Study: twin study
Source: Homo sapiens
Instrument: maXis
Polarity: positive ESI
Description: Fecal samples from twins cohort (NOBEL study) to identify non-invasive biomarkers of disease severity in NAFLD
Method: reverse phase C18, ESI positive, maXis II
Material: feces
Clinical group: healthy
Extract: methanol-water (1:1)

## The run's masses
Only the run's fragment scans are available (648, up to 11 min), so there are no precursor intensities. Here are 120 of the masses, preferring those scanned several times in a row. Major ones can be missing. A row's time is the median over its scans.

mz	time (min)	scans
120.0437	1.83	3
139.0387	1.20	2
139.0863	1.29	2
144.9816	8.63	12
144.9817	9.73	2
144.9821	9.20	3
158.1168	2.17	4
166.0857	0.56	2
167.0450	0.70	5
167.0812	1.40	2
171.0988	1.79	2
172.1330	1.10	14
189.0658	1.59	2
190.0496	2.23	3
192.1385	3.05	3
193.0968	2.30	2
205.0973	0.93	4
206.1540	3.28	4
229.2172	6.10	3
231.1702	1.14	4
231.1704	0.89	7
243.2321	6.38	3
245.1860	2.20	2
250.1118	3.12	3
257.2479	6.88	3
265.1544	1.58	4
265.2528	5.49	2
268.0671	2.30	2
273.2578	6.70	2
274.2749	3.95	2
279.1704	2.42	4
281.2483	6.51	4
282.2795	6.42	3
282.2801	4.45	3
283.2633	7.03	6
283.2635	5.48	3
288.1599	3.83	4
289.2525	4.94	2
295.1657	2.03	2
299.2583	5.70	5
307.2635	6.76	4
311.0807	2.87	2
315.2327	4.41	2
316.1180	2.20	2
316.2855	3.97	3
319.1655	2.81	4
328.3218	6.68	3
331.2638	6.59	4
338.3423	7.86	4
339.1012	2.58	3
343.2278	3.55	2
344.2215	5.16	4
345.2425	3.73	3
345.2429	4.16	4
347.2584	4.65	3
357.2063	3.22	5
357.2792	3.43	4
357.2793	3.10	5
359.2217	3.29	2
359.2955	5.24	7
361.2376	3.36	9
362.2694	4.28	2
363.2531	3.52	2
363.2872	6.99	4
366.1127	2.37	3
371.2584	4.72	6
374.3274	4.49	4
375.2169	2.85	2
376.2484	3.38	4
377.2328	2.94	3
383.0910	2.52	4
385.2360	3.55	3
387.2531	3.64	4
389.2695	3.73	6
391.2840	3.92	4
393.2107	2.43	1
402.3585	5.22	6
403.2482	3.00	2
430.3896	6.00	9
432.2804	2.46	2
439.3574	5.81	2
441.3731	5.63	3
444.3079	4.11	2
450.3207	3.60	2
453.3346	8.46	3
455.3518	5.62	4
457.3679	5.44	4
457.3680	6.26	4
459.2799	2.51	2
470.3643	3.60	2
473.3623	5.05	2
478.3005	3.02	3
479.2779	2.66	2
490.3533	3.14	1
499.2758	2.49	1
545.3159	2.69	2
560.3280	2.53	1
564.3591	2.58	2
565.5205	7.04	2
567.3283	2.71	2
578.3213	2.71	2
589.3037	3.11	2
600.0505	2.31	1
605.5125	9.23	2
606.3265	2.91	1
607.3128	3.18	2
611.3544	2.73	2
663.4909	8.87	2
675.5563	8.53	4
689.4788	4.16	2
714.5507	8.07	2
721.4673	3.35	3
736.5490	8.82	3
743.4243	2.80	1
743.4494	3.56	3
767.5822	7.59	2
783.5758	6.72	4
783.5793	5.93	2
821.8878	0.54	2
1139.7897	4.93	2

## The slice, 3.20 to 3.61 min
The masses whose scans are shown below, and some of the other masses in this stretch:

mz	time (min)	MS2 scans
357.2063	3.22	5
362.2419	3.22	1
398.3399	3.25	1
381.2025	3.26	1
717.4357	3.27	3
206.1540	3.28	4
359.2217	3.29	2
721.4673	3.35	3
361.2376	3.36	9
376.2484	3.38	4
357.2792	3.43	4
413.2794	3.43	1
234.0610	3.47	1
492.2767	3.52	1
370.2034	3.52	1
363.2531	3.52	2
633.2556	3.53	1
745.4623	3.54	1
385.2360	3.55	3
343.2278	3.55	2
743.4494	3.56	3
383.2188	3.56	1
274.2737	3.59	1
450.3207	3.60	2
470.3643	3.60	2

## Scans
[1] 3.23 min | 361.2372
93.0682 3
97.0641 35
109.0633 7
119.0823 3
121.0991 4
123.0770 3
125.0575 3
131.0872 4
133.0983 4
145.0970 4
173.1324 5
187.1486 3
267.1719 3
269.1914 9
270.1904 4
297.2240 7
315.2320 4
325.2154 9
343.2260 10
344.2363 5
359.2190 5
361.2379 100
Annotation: C22H33O4+; most likely C22H32O4 as [M+H]+. No structure assigned.
Fragment ions:
97.0641: C6H9O+
173.1324: C13H17+ loss of C9H16O4
187.1486: C14H19+ loss of C8H14O4
267.1719: C19H23O+
315.2320: C21H31O2+ loss of CH2O2
325.2154: C22H29O2+ loss of 2 H2O
343.2260: C22H31O3+ loss of H2O
361.2379: C22H33O4+ precursor
Structure candidates for C22H32O4 [M+H]+, most likely first:
9alpha-hydroxy-3-oxo-23,24-bisnorchol-4-en-22-oate, CC(C(=O)O)C1CCC2C3CCC4=CC(=O)CCC4(C)C3(O)CCC12C, p=5%
CC12CCC(=O)C=C1CCC1C2CCC2(C)C(CC(O)C(=O)O)CCC12, p=4%
CC(C(=O)O)C1CC2=CC(=O)CCC2(C)C2CCC3(C)C(O)CCC3C12, p=4%
other, p=87%

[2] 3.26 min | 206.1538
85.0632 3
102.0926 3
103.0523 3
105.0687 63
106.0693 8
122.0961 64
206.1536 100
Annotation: C13H20NO+; most likely C13H19NO as [M+H]+. No structure assigned.
Fragment ions:
105.0687: C8H9+ loss of C5H11NO
122.0961: C8H12N+ loss of C5H8O
206.1536: C13H20NO+ precursor
Structure candidates for C13H19NO [M+H]+, most likely first:
N-(2-phenylethyl)pentanamide, CCCCC(=O)NCCc1ccccc1, p=19%
3-methyl-n-(2-phenylethyl)butanamide, CC(C)CC(=O)NCCc1ccccc1, p=19%
2-Methylbutyric acid 2-phenylethylamide, CCC(C)C(=O)NCCc1ccccc1, p=3%
other, p=59%

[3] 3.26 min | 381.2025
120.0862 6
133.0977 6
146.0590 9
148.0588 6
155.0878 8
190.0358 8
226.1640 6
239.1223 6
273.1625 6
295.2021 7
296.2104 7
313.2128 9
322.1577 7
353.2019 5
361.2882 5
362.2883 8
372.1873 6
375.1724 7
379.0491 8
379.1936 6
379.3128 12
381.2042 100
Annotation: Ion formula C22H30NaO4+; adduct and structure open. This ion alone may not settle the call.

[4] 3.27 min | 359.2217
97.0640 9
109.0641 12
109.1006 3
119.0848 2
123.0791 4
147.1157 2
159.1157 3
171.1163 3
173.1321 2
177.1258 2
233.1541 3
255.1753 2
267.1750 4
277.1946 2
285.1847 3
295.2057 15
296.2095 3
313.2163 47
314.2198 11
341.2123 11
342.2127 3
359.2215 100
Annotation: Ion formula C22H31O4+; adduct and structure open.
Fragment ions:
97.0640: C6H9O+
109.0641: C7H9O+
109.1006: C8H13+
119.0848: C9H11+
123.0791: C8H11O+
147.1157: C11H15+
159.1157: C12H15+
171.1163: C13H15+ loss of C9H16O4
173.1321: C13H17+ loss of C9H14O4
177.1258: C12H17O+ loss of C10H14O3
233.1541: C15H21O2+ loss of C7H10O2
267.1750: C19H23O+ loss of C3H8O3
277.1946: C21H25+
285.1847: C19H25O2+ loss of C3H6O2
295.2057: C21H27O+ loss of CH2O2 + H2O
313.2163: C21H29O2+ loss of CH2O2
341.2123: C22H29O3+ loss of H2O
359.2215: C22H31O4+ precursor

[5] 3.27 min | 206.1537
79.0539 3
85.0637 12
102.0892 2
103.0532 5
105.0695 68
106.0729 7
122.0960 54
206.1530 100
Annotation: C13H20NO+; most likely C13H19NO as [M+H]+. No structure assigned. Class: Fatty Acyls.
Fragment ions:
85.0637: C5H9O+ loss of C8H11N
103.0532: C8H7+ loss of C5H13NO
105.0695: C8H9+ loss of C5H11NO
122.0960: C8H12N+ loss of C5H8O
206.1530: C13H20NO+ precursor
Structure candidates for C13H19NO [M+H]+, most likely first:
N-(2-phenylethyl)pentanamide, CCCCC(=O)NCCc1ccccc1, p=19%
3-methyl-n-(2-phenylethyl)butanamide, CC(C)CC(=O)NCCc1ccccc1, p=19%
2-Methylbutyric acid 2-phenylethylamide, CCC(C)C(=O)NCCc1ccccc1, p=3%
other, p=59%

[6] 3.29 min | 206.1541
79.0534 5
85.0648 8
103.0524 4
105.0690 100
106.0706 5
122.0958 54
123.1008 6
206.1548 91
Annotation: C13H20NO+; most likely C13H19NO as [M+H]+. No structure assigned. Class: Fatty Acyls.
Fragment ions:
79.0534: C6H7+ loss of C7H13NO
85.0648: C5H9O+ loss of C8H11N
105.0690: C8H9+ loss of C5H11NO
122.0958: C8H12N+ loss of C5H8O
206.1548: C13H20NO+ precursor
Structure candidates for C13H19NO [M+H]+, most likely first:
N-(2-phenylethyl)pentanamide, CCCCC(=O)NCCc1ccccc1, p=19%
3-methyl-n-(2-phenylethyl)butanamide, CC(C)CC(=O)NCCc1ccccc1, p=19%
2-Methylbutyric acid 2-phenylethylamide, CCC(C)C(=O)NCCc1ccccc1, p=3%
other, p=59%

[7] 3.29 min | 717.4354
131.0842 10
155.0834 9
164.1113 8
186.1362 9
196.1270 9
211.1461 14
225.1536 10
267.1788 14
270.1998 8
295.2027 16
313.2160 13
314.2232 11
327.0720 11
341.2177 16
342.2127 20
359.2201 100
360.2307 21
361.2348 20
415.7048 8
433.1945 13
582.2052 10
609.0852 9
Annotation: Tentative composition C44H61O8+. This ion alone may not settle the call.
Fragment ions:
131.0842: C10H11+
267.1788: C12H27O6+
313.2160: C21H29O2+
314.2232: C21H30O2+•
341.2177: C15H33O8+
359.2201: C22H31O4+
360.2307: C22H32O4+•
361.2348: C22H33O4+

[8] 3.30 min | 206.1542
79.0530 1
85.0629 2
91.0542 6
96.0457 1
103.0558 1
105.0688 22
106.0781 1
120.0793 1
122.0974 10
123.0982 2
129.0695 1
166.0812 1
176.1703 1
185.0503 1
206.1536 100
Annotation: Ion formula C13H20NO+; adduct and structure open. This scan alone may not settle the call.
Fragment ions:
91.0542: C7H7+ loss of C6H13NO
105.0688: C8H9+ loss of C5H11NO
206.1536: C13H20NO+ precursor

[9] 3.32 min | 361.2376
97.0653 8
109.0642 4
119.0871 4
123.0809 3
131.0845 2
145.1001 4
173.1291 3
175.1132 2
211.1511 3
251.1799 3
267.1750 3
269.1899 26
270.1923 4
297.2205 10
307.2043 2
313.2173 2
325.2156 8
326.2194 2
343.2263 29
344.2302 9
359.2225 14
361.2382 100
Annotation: Ion formula C22H33O4+; adduct and structure open.
Fragment ions:
97.0653: C6H9O+
109.0642: C7H9O+
123.0809: C8H11O+
131.0845: C10H11+
145.1001: C11H13+
251.1799: C19H23+
267.1750: C19H23O+
269.1899: C19H25O+ loss of C3H8O3
297.2205: C21H29O+ loss of CH2O2 + H2O
307.2043: C22H27O+ loss of 3 H2O
313.2173: C21H29O2+ loss of CH4O2
325.2156: C22H29O2+ loss of 2 H2O
343.2263: C22H31O3+ loss of H2O
361.2382: C22H33O4+ precursor

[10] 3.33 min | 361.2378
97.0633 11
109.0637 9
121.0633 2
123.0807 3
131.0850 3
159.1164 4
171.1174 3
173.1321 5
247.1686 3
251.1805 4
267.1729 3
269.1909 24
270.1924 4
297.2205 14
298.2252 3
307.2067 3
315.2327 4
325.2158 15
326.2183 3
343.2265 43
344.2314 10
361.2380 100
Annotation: Ion formula C22H33O4+; adduct and structure open.
Fragment ions:
109.0637: C7H9O+
123.0807: C8H11O+
131.0850: C10H11+
159.1164: C12H15+
171.1174: C13H15+ loss of C9H18O4
173.1321: C13H17+ loss of C9H16O4
247.1686: C16H23O2+ loss of C6H10O2
267.1729: C19H23O+
269.1909: C19H25O+ loss of C3H8O3
297.2205: C21H29O+ loss of CH2O2 + H2O
307.2067: C22H27O+ loss of 3 H2O
315.2327: C21H31O2+ loss of CH2O2
325.2158: C22H29O2+ loss of 2 H2O
343.2265: C22H31O3+ loss of H2O
361.2380: C22H33O4+ precursor

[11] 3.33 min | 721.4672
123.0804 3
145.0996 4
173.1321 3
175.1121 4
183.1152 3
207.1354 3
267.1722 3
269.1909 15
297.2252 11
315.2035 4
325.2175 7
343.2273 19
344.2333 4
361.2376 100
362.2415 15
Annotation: Comes out with scan 1, and the two masses fit one molecule, C22H32O4, as [M+H]+ there and [2M+H]+ here. The ion is then C44H65O8+.
Fragment ions:
269.1909: C19H25O+
343.2273: C22H31O3+
361.2376: C22H33O4+

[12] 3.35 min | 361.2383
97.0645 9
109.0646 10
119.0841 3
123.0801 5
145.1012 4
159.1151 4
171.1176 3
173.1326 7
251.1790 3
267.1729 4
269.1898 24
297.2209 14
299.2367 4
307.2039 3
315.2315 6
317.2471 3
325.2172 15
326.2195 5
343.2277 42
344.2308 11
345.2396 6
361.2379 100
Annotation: Ion formula C22H33O4+; adduct and structure open. Class: Steroids and steroid derivatives.
Fragment ions:
97.0645: C6H9O+
109.0646: C7H9O+
123.0801: C8H11O+
145.1012: C11H13+
173.1326: C13H17+ loss of C9H16O4
251.1790: C19H23+
267.1729: C19H23O+
269.1898: C19H25O+ loss of C3H8O3
297.2209: C21H29O+ loss of CH2O2 + H2O
299.2367: C21H31O+ loss of CH2O3
307.2039: C22H27O+ loss of 3 H2O
315.2315: C21H31O2+ loss of CH2O2
317.2471: C21H33O2+ loss of CO2
325.2172: C22H29O2+ loss of 2 H2O
343.2277: C22H31O3+ loss of H2O
361.2379: C22H33O4+ precursor

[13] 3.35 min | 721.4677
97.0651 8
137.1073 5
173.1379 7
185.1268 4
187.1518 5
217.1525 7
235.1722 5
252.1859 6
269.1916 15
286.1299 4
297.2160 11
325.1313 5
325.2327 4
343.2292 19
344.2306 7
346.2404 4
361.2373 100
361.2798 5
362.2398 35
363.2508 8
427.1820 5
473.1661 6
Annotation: Appears at about the same time as scan 1, and the two masses fit one molecule, C22H32O4, as [M+H]+ there and [2M+H]+ here. So this ion is probably C44H65O8+.
Fragment ions:
97.0651: C6H9O+
361.2373: C22H33O4+
363.2508: C22H35O4+

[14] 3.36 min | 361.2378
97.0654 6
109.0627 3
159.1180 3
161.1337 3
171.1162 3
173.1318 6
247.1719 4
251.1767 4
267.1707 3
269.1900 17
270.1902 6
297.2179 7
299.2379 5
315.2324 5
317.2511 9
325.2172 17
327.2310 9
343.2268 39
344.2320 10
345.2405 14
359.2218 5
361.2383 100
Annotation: Ion formula C22H33O4+; adduct and structure open.
Fragment ions:
97.0654: C6H9O+
171.1162: C13H15+ loss of C9H18O4
173.1318: C13H17+ loss of C9H16O4
269.1900: C19H25O+ loss of C3H8O3
299.2379: C21H31O+ loss of CH2O3
315.2324: C21H31O2+ loss of CH2O2
325.2172: C22H29O2+ loss of 2 H2O
343.2268: C22H31O3+ loss of H2O
361.2383: C22H33O4+ precursor

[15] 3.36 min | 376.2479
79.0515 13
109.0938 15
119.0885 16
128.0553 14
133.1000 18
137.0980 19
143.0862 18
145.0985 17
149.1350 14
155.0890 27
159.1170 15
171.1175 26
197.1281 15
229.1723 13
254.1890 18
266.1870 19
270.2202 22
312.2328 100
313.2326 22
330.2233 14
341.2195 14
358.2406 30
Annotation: Ion formula C22H34NO4+; adduct and structure open. Much of the strong signal is not assigned to this ion.

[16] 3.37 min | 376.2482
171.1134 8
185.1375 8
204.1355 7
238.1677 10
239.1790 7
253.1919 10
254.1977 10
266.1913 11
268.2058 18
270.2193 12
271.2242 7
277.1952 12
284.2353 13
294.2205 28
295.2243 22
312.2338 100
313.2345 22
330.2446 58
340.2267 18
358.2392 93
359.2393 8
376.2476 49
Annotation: Tentative composition C22H34NO4+. This scan alone may not settle the call.

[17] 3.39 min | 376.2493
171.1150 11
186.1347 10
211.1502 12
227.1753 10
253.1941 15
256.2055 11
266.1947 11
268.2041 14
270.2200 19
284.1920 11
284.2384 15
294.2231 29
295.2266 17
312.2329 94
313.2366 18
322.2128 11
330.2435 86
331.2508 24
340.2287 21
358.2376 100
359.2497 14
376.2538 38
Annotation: Tentative composition C22H34NO4+.
Fragment ions:
253.1941: C19H25+ loss of C3H9NO4
256.2055: C18H26N+ loss of C4H8O4
268.2041: C19H26N+ loss of C3H8O4
270.2200: C19H28N+ loss of C3H6O4
295.2266: C18H31O3+ loss of C4H3NO
312.2329: C21H30NO+ loss of CH2O2 + H2O
322.2128: C19H30O4+•
330.2435: C21H32NO2+ loss of CH2O2
331.2508: C21H33NO2+•
358.2376: C22H32NO3+ loss of H2O

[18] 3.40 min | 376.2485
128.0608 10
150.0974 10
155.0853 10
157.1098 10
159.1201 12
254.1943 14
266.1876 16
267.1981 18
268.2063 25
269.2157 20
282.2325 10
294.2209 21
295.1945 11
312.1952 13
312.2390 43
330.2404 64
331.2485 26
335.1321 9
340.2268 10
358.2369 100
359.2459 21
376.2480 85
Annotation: C22H34NO4+; most likely C22H33NO4 as [M+H]+. No structure assigned.
Fragment ions:
128.0608: C10H8+•
155.0853: C12H11+
266.1876: C16H26O3+•
267.1981: C19H25N+•
268.2063: C19H26N+ loss of C3H8O4
282.2325: C21H30+•
294.2209: C21H28N+
312.1952: C20H26NO2+
330.2404: C21H32NO2+ loss of CH2O2
331.2485: C21H33NO2+•
340.2268: C22H30NO2+ loss of 2 H2O
358.2369: C22H32NO3+ loss of H2O
359.2459: C22H33NO3+•
376.2480: C22H34NO4+ precursor
Structure candidates for C22H33NO4 [M+H]+, most likely first:
CC1CN2CC3CCC4CCC(O)C4C45CCC(=O)OCC34CCC1C25O, p=7%
12-Epiflavamine, C=C1C2CC3(C1O)C1CC4C5(C)CCC(O)C4(C3CC2O)C1[N+]([O-])(CC)C5, p=4%
other, p=89%

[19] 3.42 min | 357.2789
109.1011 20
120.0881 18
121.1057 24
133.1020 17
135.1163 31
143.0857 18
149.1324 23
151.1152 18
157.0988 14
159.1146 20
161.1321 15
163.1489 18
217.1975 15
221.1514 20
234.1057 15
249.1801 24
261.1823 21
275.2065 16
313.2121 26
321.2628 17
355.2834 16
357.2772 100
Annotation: Ion formula C24H37O2+; adduct and structure open. This scan alone may not settle the call.

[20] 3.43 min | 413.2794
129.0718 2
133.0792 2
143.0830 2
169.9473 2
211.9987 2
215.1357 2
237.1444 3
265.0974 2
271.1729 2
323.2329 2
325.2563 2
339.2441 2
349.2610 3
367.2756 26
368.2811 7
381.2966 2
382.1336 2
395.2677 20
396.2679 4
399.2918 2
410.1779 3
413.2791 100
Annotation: C25H37N2O3+; most likely C25H36N2O3 as [M+H]+. No structure assigned.
Fragment ions:
323.2329: C18H31N2O3+ loss of C7H6
339.2441: C22H31N2O+ loss of C3H6O2
349.2610: C24H33N2+ loss of CH2O2 + H2O
367.2756: C24H35N2O+ loss of CH2O2
395.2677: C25H35N2O2+ loss of H2O
413.2791: C25H37N2O3+ precursor

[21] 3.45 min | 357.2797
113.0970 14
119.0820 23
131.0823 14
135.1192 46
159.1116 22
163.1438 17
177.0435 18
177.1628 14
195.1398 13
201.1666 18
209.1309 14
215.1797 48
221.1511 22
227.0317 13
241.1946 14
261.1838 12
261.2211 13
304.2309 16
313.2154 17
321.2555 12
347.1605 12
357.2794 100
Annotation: Tentative composition C24H37O2+. Much of the strong signal is not assigned to this ion.

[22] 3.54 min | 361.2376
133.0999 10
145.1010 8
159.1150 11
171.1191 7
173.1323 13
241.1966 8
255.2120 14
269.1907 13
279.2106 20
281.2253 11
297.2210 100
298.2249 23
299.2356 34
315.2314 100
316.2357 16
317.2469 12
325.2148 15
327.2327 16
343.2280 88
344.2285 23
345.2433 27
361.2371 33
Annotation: Ion formula C22H33O4+; adduct and structure open.
Fragment ions:
133.0999: C10H13+
145.1010: C11H13+
173.1323: C13H17+ loss of C9H16O4
269.1907: C19H25O+ loss of C3H8O3
279.2106: C21H27+
281.2253: C21H29+ loss of CH4O4
297.2210: C21H29O+ loss of CH2O2 + H2O
299.2356: C21H31O+ loss of CH2O3
315.2314: C21H31O2+ loss of CH2O2
317.2469: C21H33O2+ loss of CO2
325.2148: C22H29O2+ loss of 2 H2O
343.2280: C22H31O3+ loss of H2O
361.2371: C22H33O4+ precursor

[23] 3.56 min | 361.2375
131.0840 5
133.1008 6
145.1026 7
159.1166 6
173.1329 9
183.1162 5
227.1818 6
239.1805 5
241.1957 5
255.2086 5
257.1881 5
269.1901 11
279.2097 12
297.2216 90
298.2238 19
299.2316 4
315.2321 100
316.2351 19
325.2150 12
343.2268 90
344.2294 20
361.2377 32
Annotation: Ion formula C22H33O4+; adduct and structure open.
Fragment ions:
133.1008: C10H13+
159.1166: C12H15+
173.1329: C13H17+ loss of C9H16O4
183.1162: C14H15+ loss of C8H18O4
241.1957: C18H25+ loss of C4H8O4
255.2086: C19H27+ loss of C3H6O4
257.1881: C18H25O+ loss of C4H8O3
269.1901: C19H25O+ loss of C3H8O3
279.2097: C21H27+
297.2216: C21H29O+ loss of CH2O2 + H2O
315.2321: C21H31O2+ loss of CH2O2
325.2150: C22H29O2+ loss of 2 H2O
343.2268: C22H31O3+ loss of H2O
361.2377: C22H33O4+ precursor

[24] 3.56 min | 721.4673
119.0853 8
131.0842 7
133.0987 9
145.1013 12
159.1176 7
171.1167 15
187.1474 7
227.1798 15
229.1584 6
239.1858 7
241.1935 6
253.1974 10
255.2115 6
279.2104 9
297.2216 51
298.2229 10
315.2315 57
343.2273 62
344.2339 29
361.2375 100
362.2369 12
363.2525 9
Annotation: This mass peaks at the same time as that of scan 1, and together they fit one molecule, C22H32O4, as [M+H]+ there and [2M+H]+ here. The ion is then C44H65O8+.
Fragment ions:
119.0853: C9H11+
131.0842: C10H11+
145.1013: C11H13+
171.1167: C13H15+
187.1474: C14H19+
227.1798: C17H23+
229.1584: C16H21O+
241.1935: C18H25+
255.2115: C19H27+
279.2104: C21H27+
297.2216: C21H29O+
315.2315: C21H31O2+
343.2273: C22H31O3+
344.2339: C22H32O3+•
361.2375: C22H33O4+
363.2525: C22H35O4+

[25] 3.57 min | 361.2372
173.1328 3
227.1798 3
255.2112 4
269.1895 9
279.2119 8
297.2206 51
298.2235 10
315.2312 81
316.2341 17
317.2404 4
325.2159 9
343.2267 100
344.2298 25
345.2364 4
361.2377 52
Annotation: Ion formula C22H33O4+; adduct and structure open.
Fragment ions:
269.1895: C19H25O+ loss of C3H8O3
297.2206: C21H29O+ loss of CH2O2 + H2O
315.2312: C21H31O2+ loss of CH2O2
325.2159: C22H29O2+ loss of 2 H2O
343.2267: C22H31O3+ loss of H2O
361.2377: C22H33O4+ precursor

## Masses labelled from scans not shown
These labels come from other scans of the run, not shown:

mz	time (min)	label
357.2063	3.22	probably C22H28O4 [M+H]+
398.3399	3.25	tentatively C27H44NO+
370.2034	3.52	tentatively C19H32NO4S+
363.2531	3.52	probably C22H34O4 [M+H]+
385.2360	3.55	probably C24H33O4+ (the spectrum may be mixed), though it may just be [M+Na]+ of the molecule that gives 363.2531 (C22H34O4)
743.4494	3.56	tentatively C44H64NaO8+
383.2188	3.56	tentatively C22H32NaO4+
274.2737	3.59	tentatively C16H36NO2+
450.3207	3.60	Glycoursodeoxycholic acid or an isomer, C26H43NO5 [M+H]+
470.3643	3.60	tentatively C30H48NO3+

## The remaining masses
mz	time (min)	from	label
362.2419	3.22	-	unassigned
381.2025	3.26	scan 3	probably C22H30NaO4+
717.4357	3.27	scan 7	tentatively C44H61O8+
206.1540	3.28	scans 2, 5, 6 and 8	probably C13H19NO [M+H]+
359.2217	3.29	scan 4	C22H31O4+
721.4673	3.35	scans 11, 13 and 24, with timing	probably [2M+H]+ of the molecule that gives 361.2376 (C22H32O4)
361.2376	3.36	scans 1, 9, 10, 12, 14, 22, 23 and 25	probably C22H32O4 [M+H]+
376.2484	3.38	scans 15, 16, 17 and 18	probably C22H33NO4 [M+H]+
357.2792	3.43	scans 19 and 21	probably C24H37O2+
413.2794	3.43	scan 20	probably C25H36N2O3 [M+H]+
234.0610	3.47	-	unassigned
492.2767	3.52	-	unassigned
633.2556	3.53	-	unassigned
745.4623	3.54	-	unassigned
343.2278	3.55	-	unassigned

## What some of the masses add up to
- At 3.36 min, 2 masses probably come from one molecule, C22H32O4: 361.2376 [M+H]+ and 721.4673 [2M+H]+.